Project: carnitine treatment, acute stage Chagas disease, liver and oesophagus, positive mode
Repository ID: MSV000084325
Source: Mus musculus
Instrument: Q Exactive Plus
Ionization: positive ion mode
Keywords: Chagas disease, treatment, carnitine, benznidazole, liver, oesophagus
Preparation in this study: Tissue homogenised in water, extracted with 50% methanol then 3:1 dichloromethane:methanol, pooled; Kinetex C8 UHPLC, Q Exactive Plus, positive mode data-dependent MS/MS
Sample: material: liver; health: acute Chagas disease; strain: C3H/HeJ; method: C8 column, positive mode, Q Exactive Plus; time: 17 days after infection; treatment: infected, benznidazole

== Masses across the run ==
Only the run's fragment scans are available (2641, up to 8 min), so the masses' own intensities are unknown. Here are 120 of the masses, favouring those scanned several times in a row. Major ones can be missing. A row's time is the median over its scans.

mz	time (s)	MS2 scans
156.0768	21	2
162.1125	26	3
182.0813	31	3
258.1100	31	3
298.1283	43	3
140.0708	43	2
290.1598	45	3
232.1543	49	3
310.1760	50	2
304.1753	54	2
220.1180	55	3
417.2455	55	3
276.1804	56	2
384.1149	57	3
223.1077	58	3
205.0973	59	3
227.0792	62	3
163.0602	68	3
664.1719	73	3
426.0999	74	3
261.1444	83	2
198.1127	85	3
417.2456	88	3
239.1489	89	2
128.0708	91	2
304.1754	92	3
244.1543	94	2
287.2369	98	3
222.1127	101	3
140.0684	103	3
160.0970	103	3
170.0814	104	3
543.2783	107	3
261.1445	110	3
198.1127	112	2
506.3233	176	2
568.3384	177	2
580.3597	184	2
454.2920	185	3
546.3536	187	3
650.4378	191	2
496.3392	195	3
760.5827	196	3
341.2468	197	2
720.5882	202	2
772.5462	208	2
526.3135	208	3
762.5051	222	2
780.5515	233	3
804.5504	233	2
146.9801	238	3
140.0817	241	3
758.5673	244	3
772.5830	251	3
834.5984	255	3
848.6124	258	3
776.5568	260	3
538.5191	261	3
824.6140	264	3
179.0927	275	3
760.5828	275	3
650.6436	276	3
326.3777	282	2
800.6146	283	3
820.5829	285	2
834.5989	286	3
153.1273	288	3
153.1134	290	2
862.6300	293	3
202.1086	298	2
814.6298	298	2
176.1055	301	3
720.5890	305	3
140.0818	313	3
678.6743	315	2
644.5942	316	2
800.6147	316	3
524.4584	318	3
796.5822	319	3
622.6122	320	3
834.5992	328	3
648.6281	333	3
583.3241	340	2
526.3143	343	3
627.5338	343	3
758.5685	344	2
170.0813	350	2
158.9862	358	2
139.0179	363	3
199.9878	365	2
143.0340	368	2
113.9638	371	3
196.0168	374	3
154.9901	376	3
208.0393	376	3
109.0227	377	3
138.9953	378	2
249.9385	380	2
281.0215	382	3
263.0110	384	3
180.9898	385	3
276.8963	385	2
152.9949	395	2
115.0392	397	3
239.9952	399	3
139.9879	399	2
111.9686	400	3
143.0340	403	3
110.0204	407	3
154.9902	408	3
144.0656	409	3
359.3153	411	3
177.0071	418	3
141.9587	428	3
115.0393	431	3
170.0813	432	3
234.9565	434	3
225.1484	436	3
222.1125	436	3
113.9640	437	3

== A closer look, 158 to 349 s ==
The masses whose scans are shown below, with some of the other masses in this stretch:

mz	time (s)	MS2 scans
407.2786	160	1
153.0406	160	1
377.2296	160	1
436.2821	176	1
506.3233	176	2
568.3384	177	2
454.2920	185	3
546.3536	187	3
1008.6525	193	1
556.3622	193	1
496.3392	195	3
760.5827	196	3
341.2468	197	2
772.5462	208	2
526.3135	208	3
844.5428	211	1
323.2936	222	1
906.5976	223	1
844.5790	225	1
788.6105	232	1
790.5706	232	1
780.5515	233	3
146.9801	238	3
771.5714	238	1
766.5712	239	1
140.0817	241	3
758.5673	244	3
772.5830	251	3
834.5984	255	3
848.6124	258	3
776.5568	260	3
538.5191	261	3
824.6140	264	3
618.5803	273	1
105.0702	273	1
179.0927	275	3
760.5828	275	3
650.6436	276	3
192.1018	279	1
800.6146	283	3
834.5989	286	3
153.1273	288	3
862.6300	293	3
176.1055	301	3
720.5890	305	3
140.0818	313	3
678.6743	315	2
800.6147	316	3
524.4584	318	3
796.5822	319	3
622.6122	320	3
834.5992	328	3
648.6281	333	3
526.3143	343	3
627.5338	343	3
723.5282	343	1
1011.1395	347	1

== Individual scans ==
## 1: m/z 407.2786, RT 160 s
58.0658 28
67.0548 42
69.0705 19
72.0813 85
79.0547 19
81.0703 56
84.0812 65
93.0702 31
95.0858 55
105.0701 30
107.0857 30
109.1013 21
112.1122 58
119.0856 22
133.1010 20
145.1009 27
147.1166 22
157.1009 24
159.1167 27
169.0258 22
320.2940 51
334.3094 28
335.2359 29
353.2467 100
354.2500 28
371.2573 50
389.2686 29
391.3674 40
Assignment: Precursor loses H2O to 389.2686, 2 H2O to 371.2573, 3 H2O to 353.2467. Small ions: 159.1167 C12H15+, 157.1009 C12H13+, 147.1166 C11H15+, 145.1009 C11H13+, 133.1010 C10H13+, 119.0856 C9H11+, 112.1122 C7H14N+, 109.1013 C8H13+, 107.0857 C8H11+, 105.0701 C8H9+, 95.0858 C7H11+, 93.0702 C7H9+, 84.0812 C5H10N+, 81.0703 C6H9+, 79.0547 C6H7+, 72.0813 C4H10N+, 69.0705 C5H9+, 67.0548 C5H7+, 58.0658 C3H8N+. Commonly read as 84.0812 (lysine or pipecolate immonium), though other structures fit.

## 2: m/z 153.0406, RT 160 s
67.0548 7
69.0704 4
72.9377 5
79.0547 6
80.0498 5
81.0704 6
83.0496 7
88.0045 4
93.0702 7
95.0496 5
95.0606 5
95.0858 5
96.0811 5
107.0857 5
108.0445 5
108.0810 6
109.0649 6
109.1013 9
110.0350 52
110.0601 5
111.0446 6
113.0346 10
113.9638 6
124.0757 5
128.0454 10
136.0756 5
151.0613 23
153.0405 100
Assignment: C5H5N4O2+; most likely C5H4N4O2 as [M+H]+. No structure assigned.

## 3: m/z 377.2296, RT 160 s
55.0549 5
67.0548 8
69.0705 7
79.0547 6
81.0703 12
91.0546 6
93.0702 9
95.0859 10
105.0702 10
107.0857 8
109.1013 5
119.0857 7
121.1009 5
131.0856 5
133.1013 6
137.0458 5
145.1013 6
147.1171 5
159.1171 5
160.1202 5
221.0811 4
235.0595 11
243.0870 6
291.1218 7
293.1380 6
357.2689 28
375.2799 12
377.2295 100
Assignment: Small ions: 159.1171 C12H15+, 147.1171 C11H15+, 145.1013 C11H13+, 133.1013 C10H13+, 131.0856 C10H11+, 121.1009 C9H13+, 119.0857 C9H11+, 109.1013 C8H13+, 107.0857 C8H11+, 105.0702 C8H9+, 95.0859 C7H11+, 93.0702 C7H9+, 91.0546 C7H7+, 81.0703 C6H9+, 79.0547 C6H7+, 69.0705 C5H9+, 67.0548 C5H7+, 55.0549 C4H7+. Commonly read as 91.0546 (benzyl or tropylium), though other structures fit.

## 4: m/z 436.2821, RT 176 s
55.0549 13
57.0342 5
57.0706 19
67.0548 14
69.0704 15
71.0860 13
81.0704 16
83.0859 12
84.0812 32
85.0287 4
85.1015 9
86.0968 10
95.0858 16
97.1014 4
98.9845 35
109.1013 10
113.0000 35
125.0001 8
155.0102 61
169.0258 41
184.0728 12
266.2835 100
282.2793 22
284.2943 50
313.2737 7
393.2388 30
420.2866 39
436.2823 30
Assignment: Tentatively the lipid LPE 16:0 (C21H44NO7P, [M+H-H2O]+).
Peaks: 55.0549: C4H7+; 57.0342: C3H5O+; 57.0706: C4H9+; 67.0548: C5H7+; 69.0704: C5H9+; 71.0860: C5H11+; 81.0704: C6H9+; 83.0859: C6H11+; 84.0812: C5H10N+; 85.0287: C4H5O2+; 85.1015: C6H13+; 86.0968: C5H12N+; 95.0858: C7H11+; 97.1014: C7H13+; 98.9845: H4O4P+; 109.1013: C8H13+; 113.0000: CH6O4P+; 125.0001: C2H6O4P+; 155.0102: C3H8O5P+; 169.0258: C4H10O5P+; 184.0728: C5H15NO4P+; 266.2835: C18H36N+; 282.2793: C18H36NO+; 284.2943: C18H38NO+; 313.2737: C19H37O3+; 393.2388: C19H38O6P+; 436.2823: precursor

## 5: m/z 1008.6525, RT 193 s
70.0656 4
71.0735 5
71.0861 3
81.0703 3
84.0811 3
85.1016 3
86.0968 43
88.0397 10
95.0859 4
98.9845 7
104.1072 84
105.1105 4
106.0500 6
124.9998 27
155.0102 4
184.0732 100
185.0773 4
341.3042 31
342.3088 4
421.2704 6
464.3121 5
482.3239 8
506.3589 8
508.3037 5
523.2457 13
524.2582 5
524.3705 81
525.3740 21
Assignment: Small ions: 106.0500 C3H8NO3+, 104.1072 C5H14NO+, 88.0397 C3H6NO2+, 86.0968 C5H12N+. Commonly read as 104.1072 (choline), though other structures fit.

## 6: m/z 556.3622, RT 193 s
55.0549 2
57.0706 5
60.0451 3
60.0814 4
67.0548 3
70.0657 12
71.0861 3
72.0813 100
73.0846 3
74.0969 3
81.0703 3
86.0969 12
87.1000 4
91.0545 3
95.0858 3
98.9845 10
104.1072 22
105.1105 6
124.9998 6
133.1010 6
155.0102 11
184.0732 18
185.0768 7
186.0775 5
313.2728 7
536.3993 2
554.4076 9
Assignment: Small ions: 133.1010 C10H13+, 104.1072 C5H14NO+, 86.0969 C5H12N+, 72.0813 C4H10N+, 70.0657 C4H8N+. Commonly read as 104.1072 (choline), though other structures fit. Tentative formulas, best first: C26H55NO9P+ 0.12.

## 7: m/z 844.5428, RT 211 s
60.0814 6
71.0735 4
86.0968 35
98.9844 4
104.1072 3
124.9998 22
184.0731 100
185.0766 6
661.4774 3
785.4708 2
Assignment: Ion formula probably C46H80NNaO9P+.
Peaks: 60.0814: C3H10N+; 86.0968: C5H12N+

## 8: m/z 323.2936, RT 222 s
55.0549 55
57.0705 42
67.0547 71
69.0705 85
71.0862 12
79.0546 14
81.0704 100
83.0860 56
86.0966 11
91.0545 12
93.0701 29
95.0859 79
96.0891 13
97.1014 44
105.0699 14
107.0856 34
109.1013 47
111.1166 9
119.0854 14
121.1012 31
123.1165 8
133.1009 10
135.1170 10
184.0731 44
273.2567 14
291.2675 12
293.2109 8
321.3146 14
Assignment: Precursor loses CH4O to 291.2675. Small ions: 135.1170 C10H15+, 123.1165 C9H15+, 121.1012 C9H13+, 119.0854 C9H11+, 111.1166 C8H15+, 109.1013 C8H13+, 107.0856 C8H11+, 105.0699 C8H9+, 97.1014 C7H13+, 95.0859 C7H11+, 93.0701 C7H9+, 91.0545 C7H7+, 86.0966 C5H12N+, 83.0860 C6H11+, 81.0704 C6H9+, 79.0546 C6H7+, 71.0862 C5H11+, 69.0705 C5H9+, 67.0547 C5H7+, 57.0705 C4H9+, 55.0549 C4H7+.

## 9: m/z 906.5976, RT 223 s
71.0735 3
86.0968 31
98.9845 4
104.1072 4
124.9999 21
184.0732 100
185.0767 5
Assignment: Ion formula probably C47H87NO13P+. The selected precursor is its M+2 isotope peak.

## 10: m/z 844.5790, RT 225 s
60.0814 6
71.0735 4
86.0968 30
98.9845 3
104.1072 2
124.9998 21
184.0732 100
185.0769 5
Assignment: Ion formula probably C49H83NO8P+. Likely class: Glycerophospholipids.
Peaks: 60.0814: C3H10N+; 86.0968: C5H12N+; 124.9998: C2H6O4P+; 184.0732: C5H15NO4P+

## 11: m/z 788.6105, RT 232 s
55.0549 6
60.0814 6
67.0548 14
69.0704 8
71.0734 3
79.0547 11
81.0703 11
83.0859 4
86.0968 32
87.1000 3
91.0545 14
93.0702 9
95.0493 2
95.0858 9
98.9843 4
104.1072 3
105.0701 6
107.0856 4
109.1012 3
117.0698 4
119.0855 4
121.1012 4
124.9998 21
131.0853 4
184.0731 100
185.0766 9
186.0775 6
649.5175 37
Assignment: Small ions: 105.0701 C8H9+, 95.0858 C7H11+, 93.0702 C7H9+, 91.0545 C7H7+, 86.0968 C5H12N+, 81.0703 C6H9+, 79.0547 C6H7+, 69.0704 C5H9+, 67.0548 C5H7+, 60.0814 C3H10N+, 55.0549 C4H7+. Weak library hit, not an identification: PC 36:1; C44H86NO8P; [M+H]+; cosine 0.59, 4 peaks.

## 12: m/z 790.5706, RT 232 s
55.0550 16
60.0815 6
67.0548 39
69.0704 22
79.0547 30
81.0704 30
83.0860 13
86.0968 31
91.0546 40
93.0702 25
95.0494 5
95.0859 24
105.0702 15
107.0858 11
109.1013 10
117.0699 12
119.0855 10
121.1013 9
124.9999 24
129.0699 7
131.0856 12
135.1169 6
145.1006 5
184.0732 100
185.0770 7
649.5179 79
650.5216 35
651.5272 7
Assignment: ether phosphatidylcholine; PC O-38:7; C46H80NO7P; [M+H]+.
Peaks: 55.0550: C4H7+; 60.0815: C3H10N+; 67.0548: C5H7+; 69.0704: C5H9+; 79.0547: C6H7+; 81.0704: C6H9+; 83.0860: C6H11+; 86.0968: C5H12N+; 91.0546: C7H7+; 93.0702: C7H9+; 95.0494: C6H7O+; 95.0859: C7H11+; 105.0702: C8H9+; 107.0858: C8H11+; 109.1013: C8H13+; 117.0699: C9H9+; 119.0855: C9H11+; 121.1013: C9H13+; 124.9999: C2H6O4P+; 129.0699: C10H9+; 131.0856: C10H11+; 135.1169: C10H15+; 145.1006: C11H13+; 184.0732: C5H15NO4P+

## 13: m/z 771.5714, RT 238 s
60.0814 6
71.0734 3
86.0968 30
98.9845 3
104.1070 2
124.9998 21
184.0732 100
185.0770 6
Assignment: Ion formula probably C43H81NO8P+. The selected precursor is its M+1 isotope peak.

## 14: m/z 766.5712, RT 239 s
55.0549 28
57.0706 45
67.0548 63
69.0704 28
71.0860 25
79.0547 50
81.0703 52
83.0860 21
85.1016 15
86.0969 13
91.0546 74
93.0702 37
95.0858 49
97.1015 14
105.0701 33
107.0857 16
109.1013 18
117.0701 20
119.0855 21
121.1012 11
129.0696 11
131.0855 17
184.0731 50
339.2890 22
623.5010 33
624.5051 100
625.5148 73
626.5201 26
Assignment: Ion formula C44H81NO7P+; adduct and structure open. Likely class: Glycerophospholipids. This scan alone may not settle the call.
Peaks: 55.0549: C4H7+; 57.0706: C4H9+; 67.0548: C5H7+; 69.0704: C5H9+; 71.0860: C5H11+; 79.0547: C6H7+; 81.0703: C6H9+; 83.0860: C6H11+; 85.1016: C6H13+; 86.0969: C5H12N+; 91.0546: C7H7+; 93.0702: C7H9+; 95.0858: C7H11+; 97.1015: C7H13+; 105.0701: C8H9+; 107.0857: C8H11+; 109.1013: C8H13+; 117.0701: C9H9+; 119.0855: C9H11+; 121.1012: C9H13+; 129.0696: C10H9+; 131.0855: C10H11+; 184.0731: C5H15NO4P+; 339.2890: C21H39O3+; 623.5010: C34H72O7P+

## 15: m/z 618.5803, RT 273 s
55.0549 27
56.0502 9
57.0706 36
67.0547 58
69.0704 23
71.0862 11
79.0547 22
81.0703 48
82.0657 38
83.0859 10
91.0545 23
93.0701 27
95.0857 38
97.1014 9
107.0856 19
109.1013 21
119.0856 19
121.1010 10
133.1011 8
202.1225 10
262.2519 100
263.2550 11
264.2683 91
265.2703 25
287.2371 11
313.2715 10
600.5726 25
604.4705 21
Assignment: Ion formula C40H76NO3+; adduct and structure open.
Peaks: 55.0549: C4H7+; 56.0502: C3H6N+; 57.0706: C4H9+; 67.0547: C5H7+; 69.0704: C5H9+; 71.0862: C5H11+; 79.0547: C6H7+; 81.0703: C6H9+; 82.0657: C5H8N+; 83.0859: C6H11+; 91.0545: C7H7+; 93.0701: C7H9+; 95.0857: C7H11+; 97.1014: C7H13+; 107.0856: C8H11+; 109.1013: C8H13+; 119.0856: C9H11+; 121.1010: C9H13+; 133.1011: C10H13+; 202.1225: C13H16NO+; 264.2683: C18H34N+; 287.2371: C20H31O+; 600.5726: C40H74NO2+

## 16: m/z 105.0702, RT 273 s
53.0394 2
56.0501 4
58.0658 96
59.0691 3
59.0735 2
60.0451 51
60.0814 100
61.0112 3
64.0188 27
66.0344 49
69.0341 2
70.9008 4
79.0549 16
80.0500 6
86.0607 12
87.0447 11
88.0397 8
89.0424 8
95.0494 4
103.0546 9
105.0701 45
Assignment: Ion formula probably C8H9+. May be an in-source fragment.

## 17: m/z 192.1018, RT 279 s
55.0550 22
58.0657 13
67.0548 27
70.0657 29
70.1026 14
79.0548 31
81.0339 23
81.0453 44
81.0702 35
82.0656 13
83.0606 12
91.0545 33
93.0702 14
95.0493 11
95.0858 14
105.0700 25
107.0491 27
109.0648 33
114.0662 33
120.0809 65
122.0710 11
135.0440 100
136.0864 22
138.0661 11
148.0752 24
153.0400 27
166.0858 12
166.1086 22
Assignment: Ion formula probably C11H14NO2+.
Peaks: 55.0550: C4H7+; 58.0657: C3H8N+; 67.0548: C5H7+; 70.0657: C4H8N+; 79.0548: C6H7+; 81.0339: C5H5O+; 81.0702: C6H9+; 82.0656: C5H8N+; 91.0545: C7H7+; 93.0702: C7H9+; 95.0493: C6H7O+; 95.0858: C7H11+; 105.0700: C8H9+; 107.0491: C7H7O+; 109.0648: C7H9O+; 120.0809: C8H10N+; 135.0440: C8H7O2+; 148.0752: C9H10NO+; 166.0858: C9H12NO2+

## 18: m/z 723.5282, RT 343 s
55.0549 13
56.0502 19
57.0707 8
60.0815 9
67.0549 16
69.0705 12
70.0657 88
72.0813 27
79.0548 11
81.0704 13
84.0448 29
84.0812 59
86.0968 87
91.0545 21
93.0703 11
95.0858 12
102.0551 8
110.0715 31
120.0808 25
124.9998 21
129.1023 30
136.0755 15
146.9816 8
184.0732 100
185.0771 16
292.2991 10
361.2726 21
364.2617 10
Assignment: Small ions: 120.0808 C8H10N+, 110.0715 C5H8N3+, 102.0551 C4H8NO2+, 95.0858 C7H11+, 93.0703 C7H9+, 91.0545 C7H7+, 86.0968 C5H12N+, 84.0812 C5H10N+, 84.0448 C4H6NO+, 81.0704 C6H9+, 79.0548 C6H7+, 72.0813 C4H10N+, 70.0657 C4H8N+, 69.0705 C5H9+, 67.0549 C5H7+, 60.0815 C3H10N+, 57.0707 C4H9+, 56.0502 C3H6N+, 55.0549 C4H7+. Commonly read as 120.0808 (phenylalanine immonium), 110.0715 (histidine immonium), 91.0545 (benzyl or tropylium), though other structures fit.

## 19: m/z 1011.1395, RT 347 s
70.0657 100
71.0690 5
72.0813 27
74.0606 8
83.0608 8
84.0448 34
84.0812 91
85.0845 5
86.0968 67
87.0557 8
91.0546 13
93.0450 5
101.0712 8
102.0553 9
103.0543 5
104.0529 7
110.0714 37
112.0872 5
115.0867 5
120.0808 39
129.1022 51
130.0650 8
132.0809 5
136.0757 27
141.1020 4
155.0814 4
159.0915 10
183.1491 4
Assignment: Small ions: 159.0915 C10H11N2+, 130.0650 C9H8N+, 120.0808 C8H10N+, 110.0714 C5H8N3+, 102.0553 C4H8NO2+, 101.0712 C4H9N2O+, 91.0546 C7H7+, 87.0557 C3H7N2O+, 86.0968 C5H12N+, 84.0812 C5H10N+, 84.0448 C4H6NO+, 83.0608 C4H7N2+, 74.0606 C3H8NO+, 72.0813 C4H10N+, 70.0657 C4H8N+. Commonly read as 120.0808 (phenylalanine immonium), 110.0714 (histidine immonium), 84.0812 (lysine or pipecolate immonium), though other structures fit.

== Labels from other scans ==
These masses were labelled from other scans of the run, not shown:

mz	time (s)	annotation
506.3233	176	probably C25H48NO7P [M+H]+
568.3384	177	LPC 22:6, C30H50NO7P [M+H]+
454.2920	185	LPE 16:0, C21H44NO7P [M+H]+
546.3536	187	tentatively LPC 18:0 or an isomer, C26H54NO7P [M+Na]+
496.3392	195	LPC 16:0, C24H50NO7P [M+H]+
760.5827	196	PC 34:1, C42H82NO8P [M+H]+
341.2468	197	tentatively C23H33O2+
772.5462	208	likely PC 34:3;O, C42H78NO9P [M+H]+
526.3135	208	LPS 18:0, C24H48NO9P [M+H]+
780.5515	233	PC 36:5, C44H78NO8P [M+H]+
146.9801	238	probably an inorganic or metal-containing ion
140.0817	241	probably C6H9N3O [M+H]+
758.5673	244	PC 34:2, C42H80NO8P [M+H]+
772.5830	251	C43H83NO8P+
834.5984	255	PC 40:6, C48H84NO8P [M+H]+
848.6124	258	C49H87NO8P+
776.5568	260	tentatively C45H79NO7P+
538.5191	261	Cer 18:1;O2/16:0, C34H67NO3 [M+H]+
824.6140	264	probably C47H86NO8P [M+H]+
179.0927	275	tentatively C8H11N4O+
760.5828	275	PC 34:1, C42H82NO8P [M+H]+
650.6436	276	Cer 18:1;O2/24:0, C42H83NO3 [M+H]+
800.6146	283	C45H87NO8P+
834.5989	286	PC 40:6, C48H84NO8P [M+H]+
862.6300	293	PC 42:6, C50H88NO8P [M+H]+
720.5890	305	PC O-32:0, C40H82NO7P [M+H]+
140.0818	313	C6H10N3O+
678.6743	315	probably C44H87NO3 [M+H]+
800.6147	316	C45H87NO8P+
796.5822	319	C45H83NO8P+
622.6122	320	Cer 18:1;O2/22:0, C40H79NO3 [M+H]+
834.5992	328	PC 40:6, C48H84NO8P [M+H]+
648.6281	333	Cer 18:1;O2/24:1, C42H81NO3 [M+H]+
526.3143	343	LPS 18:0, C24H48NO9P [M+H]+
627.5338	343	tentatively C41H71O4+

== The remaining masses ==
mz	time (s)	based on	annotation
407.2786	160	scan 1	not assigned
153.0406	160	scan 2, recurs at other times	probably C5H4N4O2 [M+H]+ (perhaps background, or a peak's tail)
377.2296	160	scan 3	not assigned
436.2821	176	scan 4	tentatively LPE 16:0, C21H44NO7P [M+H-H2O]+
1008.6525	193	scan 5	not assigned
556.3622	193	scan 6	not assigned
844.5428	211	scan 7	tentatively C46H80NNaO9P+
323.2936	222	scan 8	not assigned
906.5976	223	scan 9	perhaps an isotope peak of C47H87NO13P+
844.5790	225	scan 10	tentatively C49H83NO8P+
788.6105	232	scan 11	not assigned
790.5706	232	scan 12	PC O-38:7, C46H80NO7P [M+H]+
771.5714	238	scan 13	perhaps an isotope peak of C43H81NO8P+
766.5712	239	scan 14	probably C44H81NO7P+
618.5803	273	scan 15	C40H76NO3+
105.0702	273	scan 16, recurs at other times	tentatively C8H9+ (perhaps background, or a peak's tail)
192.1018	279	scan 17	tentatively C11H14NO2+
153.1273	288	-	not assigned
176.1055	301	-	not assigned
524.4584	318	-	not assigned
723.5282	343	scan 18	not assigned
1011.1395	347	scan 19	not assigned